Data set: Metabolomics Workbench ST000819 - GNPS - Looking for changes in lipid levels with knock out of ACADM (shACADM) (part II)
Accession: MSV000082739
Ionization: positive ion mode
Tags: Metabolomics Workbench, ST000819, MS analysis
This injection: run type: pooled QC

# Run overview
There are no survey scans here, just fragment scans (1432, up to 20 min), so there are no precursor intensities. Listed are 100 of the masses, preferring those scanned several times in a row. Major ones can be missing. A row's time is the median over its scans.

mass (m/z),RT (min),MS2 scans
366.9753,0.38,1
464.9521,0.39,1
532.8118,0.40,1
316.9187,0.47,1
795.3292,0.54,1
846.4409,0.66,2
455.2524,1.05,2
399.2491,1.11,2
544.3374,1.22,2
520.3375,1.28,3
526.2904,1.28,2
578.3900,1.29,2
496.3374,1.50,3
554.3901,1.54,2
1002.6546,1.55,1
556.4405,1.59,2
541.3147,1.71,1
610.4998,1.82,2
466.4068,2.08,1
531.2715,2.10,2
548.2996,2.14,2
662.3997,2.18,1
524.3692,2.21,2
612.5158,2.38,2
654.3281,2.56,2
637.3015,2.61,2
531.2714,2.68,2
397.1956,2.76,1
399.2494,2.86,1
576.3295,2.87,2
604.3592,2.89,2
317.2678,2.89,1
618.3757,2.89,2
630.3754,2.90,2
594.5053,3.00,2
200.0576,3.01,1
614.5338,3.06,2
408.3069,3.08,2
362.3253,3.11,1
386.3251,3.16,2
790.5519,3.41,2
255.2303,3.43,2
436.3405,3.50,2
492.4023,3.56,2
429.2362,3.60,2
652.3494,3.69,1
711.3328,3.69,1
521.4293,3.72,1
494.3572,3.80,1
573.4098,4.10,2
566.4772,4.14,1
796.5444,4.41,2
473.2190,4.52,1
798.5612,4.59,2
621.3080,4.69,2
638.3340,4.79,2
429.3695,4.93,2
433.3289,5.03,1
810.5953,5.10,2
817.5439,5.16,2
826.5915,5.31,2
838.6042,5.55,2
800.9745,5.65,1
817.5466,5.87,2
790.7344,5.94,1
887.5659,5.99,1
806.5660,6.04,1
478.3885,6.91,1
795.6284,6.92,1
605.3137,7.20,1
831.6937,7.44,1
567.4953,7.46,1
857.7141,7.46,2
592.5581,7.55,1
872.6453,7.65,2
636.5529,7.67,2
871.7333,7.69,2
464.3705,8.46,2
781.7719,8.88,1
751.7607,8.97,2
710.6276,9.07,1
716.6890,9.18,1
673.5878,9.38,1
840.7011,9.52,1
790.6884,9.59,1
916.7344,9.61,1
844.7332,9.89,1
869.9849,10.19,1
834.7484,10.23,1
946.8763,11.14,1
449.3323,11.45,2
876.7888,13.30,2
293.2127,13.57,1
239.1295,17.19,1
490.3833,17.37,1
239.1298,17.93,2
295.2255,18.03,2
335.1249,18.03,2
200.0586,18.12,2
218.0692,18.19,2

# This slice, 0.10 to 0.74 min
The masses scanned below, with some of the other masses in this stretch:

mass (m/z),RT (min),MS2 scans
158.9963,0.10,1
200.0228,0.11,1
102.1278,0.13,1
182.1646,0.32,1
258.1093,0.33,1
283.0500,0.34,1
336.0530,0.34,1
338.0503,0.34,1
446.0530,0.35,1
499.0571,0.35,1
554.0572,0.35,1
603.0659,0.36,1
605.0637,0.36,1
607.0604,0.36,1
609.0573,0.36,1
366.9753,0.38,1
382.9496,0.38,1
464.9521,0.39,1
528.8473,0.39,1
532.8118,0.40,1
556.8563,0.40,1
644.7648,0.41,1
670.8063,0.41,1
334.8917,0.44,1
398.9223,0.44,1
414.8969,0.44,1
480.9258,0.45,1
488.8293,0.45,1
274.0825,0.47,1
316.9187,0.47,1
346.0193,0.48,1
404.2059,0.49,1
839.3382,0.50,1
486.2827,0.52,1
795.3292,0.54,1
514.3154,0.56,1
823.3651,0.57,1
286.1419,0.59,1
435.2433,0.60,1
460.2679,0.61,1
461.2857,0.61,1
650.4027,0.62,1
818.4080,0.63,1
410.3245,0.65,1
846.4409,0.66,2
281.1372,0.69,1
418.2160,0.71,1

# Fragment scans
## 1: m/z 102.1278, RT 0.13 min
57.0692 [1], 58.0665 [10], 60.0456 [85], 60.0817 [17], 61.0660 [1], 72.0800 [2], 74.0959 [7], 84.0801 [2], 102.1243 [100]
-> Neutral losses: C3H6 to 60.0817. Small ions: 74.0959 C4H12N+, 60.0817 C3H10N+. No confident formula. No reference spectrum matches.

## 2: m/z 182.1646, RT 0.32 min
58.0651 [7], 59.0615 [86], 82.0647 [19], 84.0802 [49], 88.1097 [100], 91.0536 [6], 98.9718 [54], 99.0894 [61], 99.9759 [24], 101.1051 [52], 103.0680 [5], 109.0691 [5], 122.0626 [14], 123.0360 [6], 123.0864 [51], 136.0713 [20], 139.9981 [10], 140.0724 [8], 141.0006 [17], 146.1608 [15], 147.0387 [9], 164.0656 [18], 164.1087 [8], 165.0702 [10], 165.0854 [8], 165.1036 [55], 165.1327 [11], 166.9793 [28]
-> Small ions: 84.0802 C5H10N+, 82.0647 C5H8N+, 59.0615 C2H7N2+, 58.0651 C3H8N+. Often a marker: 84.0802 (lysine or pipecolate immonium); isomers are possible. No confident formula. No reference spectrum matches.

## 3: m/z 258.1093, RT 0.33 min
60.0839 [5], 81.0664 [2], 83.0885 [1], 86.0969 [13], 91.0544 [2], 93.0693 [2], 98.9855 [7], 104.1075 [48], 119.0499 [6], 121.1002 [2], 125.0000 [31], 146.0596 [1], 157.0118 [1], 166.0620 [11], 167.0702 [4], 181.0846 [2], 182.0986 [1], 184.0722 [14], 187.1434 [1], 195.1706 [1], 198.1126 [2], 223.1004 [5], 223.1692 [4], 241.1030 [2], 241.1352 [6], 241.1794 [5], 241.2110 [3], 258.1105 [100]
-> [M+H]+ of C8H20NO6P. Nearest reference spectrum Glycero-3-phosphocholine, C[N+](C)(C)CCOP(=O)([O-])OCC(O)CO; the fit is partial, so an isomer is as likely. Class: Lipids and lipid-like molecules > Glycerophospholipids.

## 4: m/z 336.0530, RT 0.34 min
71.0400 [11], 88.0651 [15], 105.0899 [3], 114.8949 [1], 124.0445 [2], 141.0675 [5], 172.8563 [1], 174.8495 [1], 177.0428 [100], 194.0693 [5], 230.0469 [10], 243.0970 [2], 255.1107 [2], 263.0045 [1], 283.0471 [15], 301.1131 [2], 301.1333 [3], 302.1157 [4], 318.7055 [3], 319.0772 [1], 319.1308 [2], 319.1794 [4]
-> Reads as metal adduct ion. Estimated probability 0.55.

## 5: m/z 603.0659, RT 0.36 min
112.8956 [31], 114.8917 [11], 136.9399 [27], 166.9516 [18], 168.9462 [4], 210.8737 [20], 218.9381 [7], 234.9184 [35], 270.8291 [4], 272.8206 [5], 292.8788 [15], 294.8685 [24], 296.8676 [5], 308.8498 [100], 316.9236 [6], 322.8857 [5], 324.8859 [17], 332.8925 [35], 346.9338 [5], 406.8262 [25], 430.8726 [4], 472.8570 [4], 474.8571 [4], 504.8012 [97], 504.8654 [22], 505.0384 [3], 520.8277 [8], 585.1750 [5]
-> Reads as inorganic or metal-containing ion. Estimated probability 0.80.

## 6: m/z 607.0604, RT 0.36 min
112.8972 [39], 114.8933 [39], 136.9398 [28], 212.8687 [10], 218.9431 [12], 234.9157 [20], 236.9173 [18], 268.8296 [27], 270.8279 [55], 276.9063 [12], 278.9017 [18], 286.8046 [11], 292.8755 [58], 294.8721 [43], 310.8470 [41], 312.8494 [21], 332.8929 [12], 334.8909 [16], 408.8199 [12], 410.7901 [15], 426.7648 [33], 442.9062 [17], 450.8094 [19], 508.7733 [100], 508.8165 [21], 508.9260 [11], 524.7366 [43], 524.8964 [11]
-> Reads as inorganic or metal-containing ion. Estimated probability 0.80.

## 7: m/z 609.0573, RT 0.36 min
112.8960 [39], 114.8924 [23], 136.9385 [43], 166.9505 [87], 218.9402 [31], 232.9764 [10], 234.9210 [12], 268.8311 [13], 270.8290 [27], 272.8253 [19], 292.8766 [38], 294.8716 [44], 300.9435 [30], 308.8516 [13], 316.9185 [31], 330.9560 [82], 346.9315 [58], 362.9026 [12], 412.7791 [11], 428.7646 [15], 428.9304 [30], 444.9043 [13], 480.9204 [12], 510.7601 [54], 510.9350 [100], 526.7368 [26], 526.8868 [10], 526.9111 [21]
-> Reads as inorganic or metal-containing ion. Estimated probability 0.80.

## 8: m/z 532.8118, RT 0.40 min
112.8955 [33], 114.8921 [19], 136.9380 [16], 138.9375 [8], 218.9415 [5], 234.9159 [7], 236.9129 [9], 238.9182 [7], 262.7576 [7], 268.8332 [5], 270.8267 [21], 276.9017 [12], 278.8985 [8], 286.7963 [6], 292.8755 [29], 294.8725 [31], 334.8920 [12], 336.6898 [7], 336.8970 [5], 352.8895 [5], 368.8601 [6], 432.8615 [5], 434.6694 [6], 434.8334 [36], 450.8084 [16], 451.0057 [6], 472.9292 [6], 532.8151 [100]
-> Reads as inorganic or metal-containing ion. Estimated probability 0.80.

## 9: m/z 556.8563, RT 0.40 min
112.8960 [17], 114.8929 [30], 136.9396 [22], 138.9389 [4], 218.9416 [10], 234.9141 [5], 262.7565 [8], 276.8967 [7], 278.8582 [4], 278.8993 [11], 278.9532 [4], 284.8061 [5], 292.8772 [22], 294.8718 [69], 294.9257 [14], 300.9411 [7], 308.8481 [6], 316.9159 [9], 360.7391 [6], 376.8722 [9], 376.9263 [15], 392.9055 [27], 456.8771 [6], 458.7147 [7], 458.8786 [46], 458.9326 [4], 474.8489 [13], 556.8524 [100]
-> Reads as inorganic or metal-containing ion. Estimated probability 0.80.

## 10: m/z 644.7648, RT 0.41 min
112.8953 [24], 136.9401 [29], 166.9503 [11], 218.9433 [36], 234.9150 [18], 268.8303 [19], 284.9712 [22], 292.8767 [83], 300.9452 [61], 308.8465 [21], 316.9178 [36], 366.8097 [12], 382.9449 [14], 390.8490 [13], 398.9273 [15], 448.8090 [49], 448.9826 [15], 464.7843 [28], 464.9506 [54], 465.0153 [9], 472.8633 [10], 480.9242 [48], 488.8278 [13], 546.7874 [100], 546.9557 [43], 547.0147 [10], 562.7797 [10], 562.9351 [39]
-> Reads as inorganic or metal-containing ion. Estimated probability 0.80.

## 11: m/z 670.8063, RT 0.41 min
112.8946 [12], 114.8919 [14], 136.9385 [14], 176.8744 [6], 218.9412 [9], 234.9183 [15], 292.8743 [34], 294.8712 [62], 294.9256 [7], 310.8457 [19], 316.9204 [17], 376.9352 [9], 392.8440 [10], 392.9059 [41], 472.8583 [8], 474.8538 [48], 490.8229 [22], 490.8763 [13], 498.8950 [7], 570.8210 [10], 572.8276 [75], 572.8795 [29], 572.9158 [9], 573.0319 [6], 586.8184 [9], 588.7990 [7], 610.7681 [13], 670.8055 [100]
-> Reads as inorganic or metal-containing ion. Estimated probability 0.80.

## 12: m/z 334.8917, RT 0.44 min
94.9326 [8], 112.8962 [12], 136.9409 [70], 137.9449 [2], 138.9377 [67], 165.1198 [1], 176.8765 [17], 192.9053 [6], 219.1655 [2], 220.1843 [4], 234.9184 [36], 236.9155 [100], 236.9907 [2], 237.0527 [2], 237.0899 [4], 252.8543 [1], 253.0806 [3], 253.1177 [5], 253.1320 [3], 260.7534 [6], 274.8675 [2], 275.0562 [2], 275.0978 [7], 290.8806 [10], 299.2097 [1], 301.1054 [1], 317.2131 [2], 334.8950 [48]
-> Reads as inorganic or metal-containing ion. Estimated probability 0.80.

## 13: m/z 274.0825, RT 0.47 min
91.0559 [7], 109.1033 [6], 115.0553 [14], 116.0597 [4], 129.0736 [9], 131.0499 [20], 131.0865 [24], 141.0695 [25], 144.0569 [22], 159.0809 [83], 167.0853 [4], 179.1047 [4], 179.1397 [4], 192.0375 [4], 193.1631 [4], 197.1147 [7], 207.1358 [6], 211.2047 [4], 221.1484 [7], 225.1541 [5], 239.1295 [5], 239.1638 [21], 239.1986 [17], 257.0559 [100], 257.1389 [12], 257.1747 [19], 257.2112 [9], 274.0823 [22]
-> Neutral losses: NH3 to 257.0559. Small ions: 141.0695 C11H9+, 115.0553 C9H7+. Formula candidates: C11H17NO5P+ 0.68; C13H12N3O4+ 0.22. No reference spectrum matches.

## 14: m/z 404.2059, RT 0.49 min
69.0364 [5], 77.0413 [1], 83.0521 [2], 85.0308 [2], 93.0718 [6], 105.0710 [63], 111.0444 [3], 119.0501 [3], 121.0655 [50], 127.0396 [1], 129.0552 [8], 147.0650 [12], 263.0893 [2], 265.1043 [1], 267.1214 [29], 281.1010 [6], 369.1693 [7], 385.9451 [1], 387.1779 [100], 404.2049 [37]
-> Ion C22H30NO6+, likely [M+NH4]+ of C22H26O6; structure open. Estimated probability 0.99.
Structure candidates for C22H26O6 [M+NH4]+, most likely first:
0.47 Cc1ccc(C2OC3COC(c4ccc(C)cc4)OC3C(C(O)CO)O2)cc1
0.06 Cc1cccc(C2OC3COC(c4cccc(C)c4)OC3C(C(O)CO)O2)c1
0.05 Cc1ccccc1C1OC2COC(c3ccccc3C)OC2C(C(O)CO)O1
0.04 Cc1ccc(C2OCC(C3OC(c4ccc(C)cc4)OC3C(O)CO)O2)cc1
0.38 not listed

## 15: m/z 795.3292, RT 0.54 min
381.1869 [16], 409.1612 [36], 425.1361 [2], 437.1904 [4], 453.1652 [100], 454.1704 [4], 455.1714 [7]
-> Appears at about the same time as scan 14, and together they fit one molecule, C22H26O6, as [M+NH4]+ there and [2M+Na]+ here. So this ion is probably C44H52NaO12+.
Structure candidates for C22H26O6 [2M+Na]+, most likely first:
0.10 eudesmin, COc1ccc(C2OCC3C(c4ccc(OC)c(OC)c4)OCC23)cc1OC
0.04 (+)Gomisin-M2, COc1cc2c(c(OC)c1OC)-c1c(cc3c(c1O)OCO3)CC(C)C(C)C2
0.03 Schisanhenol B, COc1cc2c(c(O)c1OC)-c1c(cc3c(c1OC)OCO3)CC(C)C(C)C2
0.83 not listed

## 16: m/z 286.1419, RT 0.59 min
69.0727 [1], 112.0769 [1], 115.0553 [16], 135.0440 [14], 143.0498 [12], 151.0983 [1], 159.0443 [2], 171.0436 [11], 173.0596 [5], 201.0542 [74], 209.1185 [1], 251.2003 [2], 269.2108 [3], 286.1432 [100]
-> [M+H]+, C17H19NO3, O=C(C=CC=Cc1ccc2c(c1)OCO2)N1CCCCC1, Piperine [level 2]. Class: Alkaloids and derivatives.

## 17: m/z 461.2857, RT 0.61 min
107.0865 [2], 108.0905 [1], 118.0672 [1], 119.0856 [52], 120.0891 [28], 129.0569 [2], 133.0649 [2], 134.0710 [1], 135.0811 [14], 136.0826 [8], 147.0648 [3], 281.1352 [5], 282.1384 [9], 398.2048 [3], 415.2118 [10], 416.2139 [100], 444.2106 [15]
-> Small ions: 135.0811 C9H11O+, 119.0856 C9H11+. No confident formula. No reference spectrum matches.

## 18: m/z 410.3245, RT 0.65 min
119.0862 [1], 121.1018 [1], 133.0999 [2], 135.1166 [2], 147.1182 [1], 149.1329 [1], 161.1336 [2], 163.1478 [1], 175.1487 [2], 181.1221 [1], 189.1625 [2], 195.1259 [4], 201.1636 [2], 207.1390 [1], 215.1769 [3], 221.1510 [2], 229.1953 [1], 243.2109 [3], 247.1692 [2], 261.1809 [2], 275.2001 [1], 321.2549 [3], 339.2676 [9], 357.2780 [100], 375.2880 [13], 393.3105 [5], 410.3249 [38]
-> [M+NH4]+ of C24H40O4: ChenoDeoxyCholic acid, CC(CCC(=O)O)C1CCC2C3C(O)CC4CC(O)CCC4(C)C3CCC12C, or an isomer much like it. Estimated probability 0.96. Likely class: Steroids and steroid derivatives.

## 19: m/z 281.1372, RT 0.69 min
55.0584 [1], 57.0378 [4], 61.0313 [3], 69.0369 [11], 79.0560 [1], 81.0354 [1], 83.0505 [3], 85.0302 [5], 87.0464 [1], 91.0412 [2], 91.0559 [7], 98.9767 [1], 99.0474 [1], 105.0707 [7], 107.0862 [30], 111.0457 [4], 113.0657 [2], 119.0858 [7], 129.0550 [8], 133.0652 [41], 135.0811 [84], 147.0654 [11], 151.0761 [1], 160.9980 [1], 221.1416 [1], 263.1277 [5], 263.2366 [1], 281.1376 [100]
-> The ion is C15H21O5+. Estimated probability 0.99.

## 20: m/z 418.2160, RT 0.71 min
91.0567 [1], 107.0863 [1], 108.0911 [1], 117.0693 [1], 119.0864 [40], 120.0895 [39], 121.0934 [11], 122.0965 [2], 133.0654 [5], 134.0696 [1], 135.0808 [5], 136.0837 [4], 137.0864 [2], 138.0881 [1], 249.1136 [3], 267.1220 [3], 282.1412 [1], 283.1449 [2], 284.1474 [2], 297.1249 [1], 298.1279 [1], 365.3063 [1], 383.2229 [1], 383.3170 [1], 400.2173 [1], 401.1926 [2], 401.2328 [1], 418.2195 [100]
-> Small ions: 119.0864 C9H11+. Formula candidates: C18H32N3O8+ 0.47. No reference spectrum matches.

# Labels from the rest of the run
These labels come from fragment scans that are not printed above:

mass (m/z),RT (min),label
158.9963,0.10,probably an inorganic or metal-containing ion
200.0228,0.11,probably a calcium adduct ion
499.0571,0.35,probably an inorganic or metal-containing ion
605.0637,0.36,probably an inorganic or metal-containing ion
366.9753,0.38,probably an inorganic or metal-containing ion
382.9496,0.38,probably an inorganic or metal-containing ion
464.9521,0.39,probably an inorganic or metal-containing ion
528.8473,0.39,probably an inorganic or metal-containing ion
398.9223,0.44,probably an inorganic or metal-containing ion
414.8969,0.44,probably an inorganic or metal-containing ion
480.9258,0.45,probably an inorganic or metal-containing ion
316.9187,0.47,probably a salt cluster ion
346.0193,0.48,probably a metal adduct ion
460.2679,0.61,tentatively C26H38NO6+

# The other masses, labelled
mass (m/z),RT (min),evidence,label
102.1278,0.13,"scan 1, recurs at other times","unassigned (perhaps background, or a peak's tail)"
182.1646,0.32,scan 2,unassigned
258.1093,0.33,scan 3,"tentatively Glycero-3-phosphocholine or an isomer, C8H20NO6P [M+H]+"
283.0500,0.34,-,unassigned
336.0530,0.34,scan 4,probably a metal adduct ion
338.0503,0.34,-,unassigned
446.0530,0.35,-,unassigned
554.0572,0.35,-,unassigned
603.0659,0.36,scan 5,probably an inorganic or metal-containing ion
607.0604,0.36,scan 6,probably an inorganic or metal-containing ion
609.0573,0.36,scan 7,probably an inorganic or metal-containing ion
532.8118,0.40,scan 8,probably an inorganic or metal-containing ion
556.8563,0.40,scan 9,probably an inorganic or metal-containing ion
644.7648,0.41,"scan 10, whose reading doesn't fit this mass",unassigned
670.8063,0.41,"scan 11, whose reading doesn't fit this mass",unassigned
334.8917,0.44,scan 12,probably an inorganic or metal-containing ion
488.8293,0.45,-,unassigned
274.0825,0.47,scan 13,unassigned
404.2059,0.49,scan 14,probably C22H26O6 [M+NH4]+
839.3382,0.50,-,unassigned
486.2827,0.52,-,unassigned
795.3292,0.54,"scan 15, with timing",probably [2M+Na]+ of the molecule that gives 404.2059 (C22H26O6)
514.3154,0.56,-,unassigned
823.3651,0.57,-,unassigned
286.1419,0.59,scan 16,"putatively Piperine, C17H19NO3 [M+H]+"
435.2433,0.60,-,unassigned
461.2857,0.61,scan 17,unassigned
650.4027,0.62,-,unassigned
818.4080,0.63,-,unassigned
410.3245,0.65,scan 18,"ChenoDeoxyCholic acid or an isomer, C24H40O4 [M+NH4]+"
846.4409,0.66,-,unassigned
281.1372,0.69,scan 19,C15H21O5+
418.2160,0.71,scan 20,unassigned

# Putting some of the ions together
- At 0.49 min, 2 masses probably come from one molecule, C22H26O6: 404.2059 [M+NH4]+ and 795.3292 [2M+Na]+.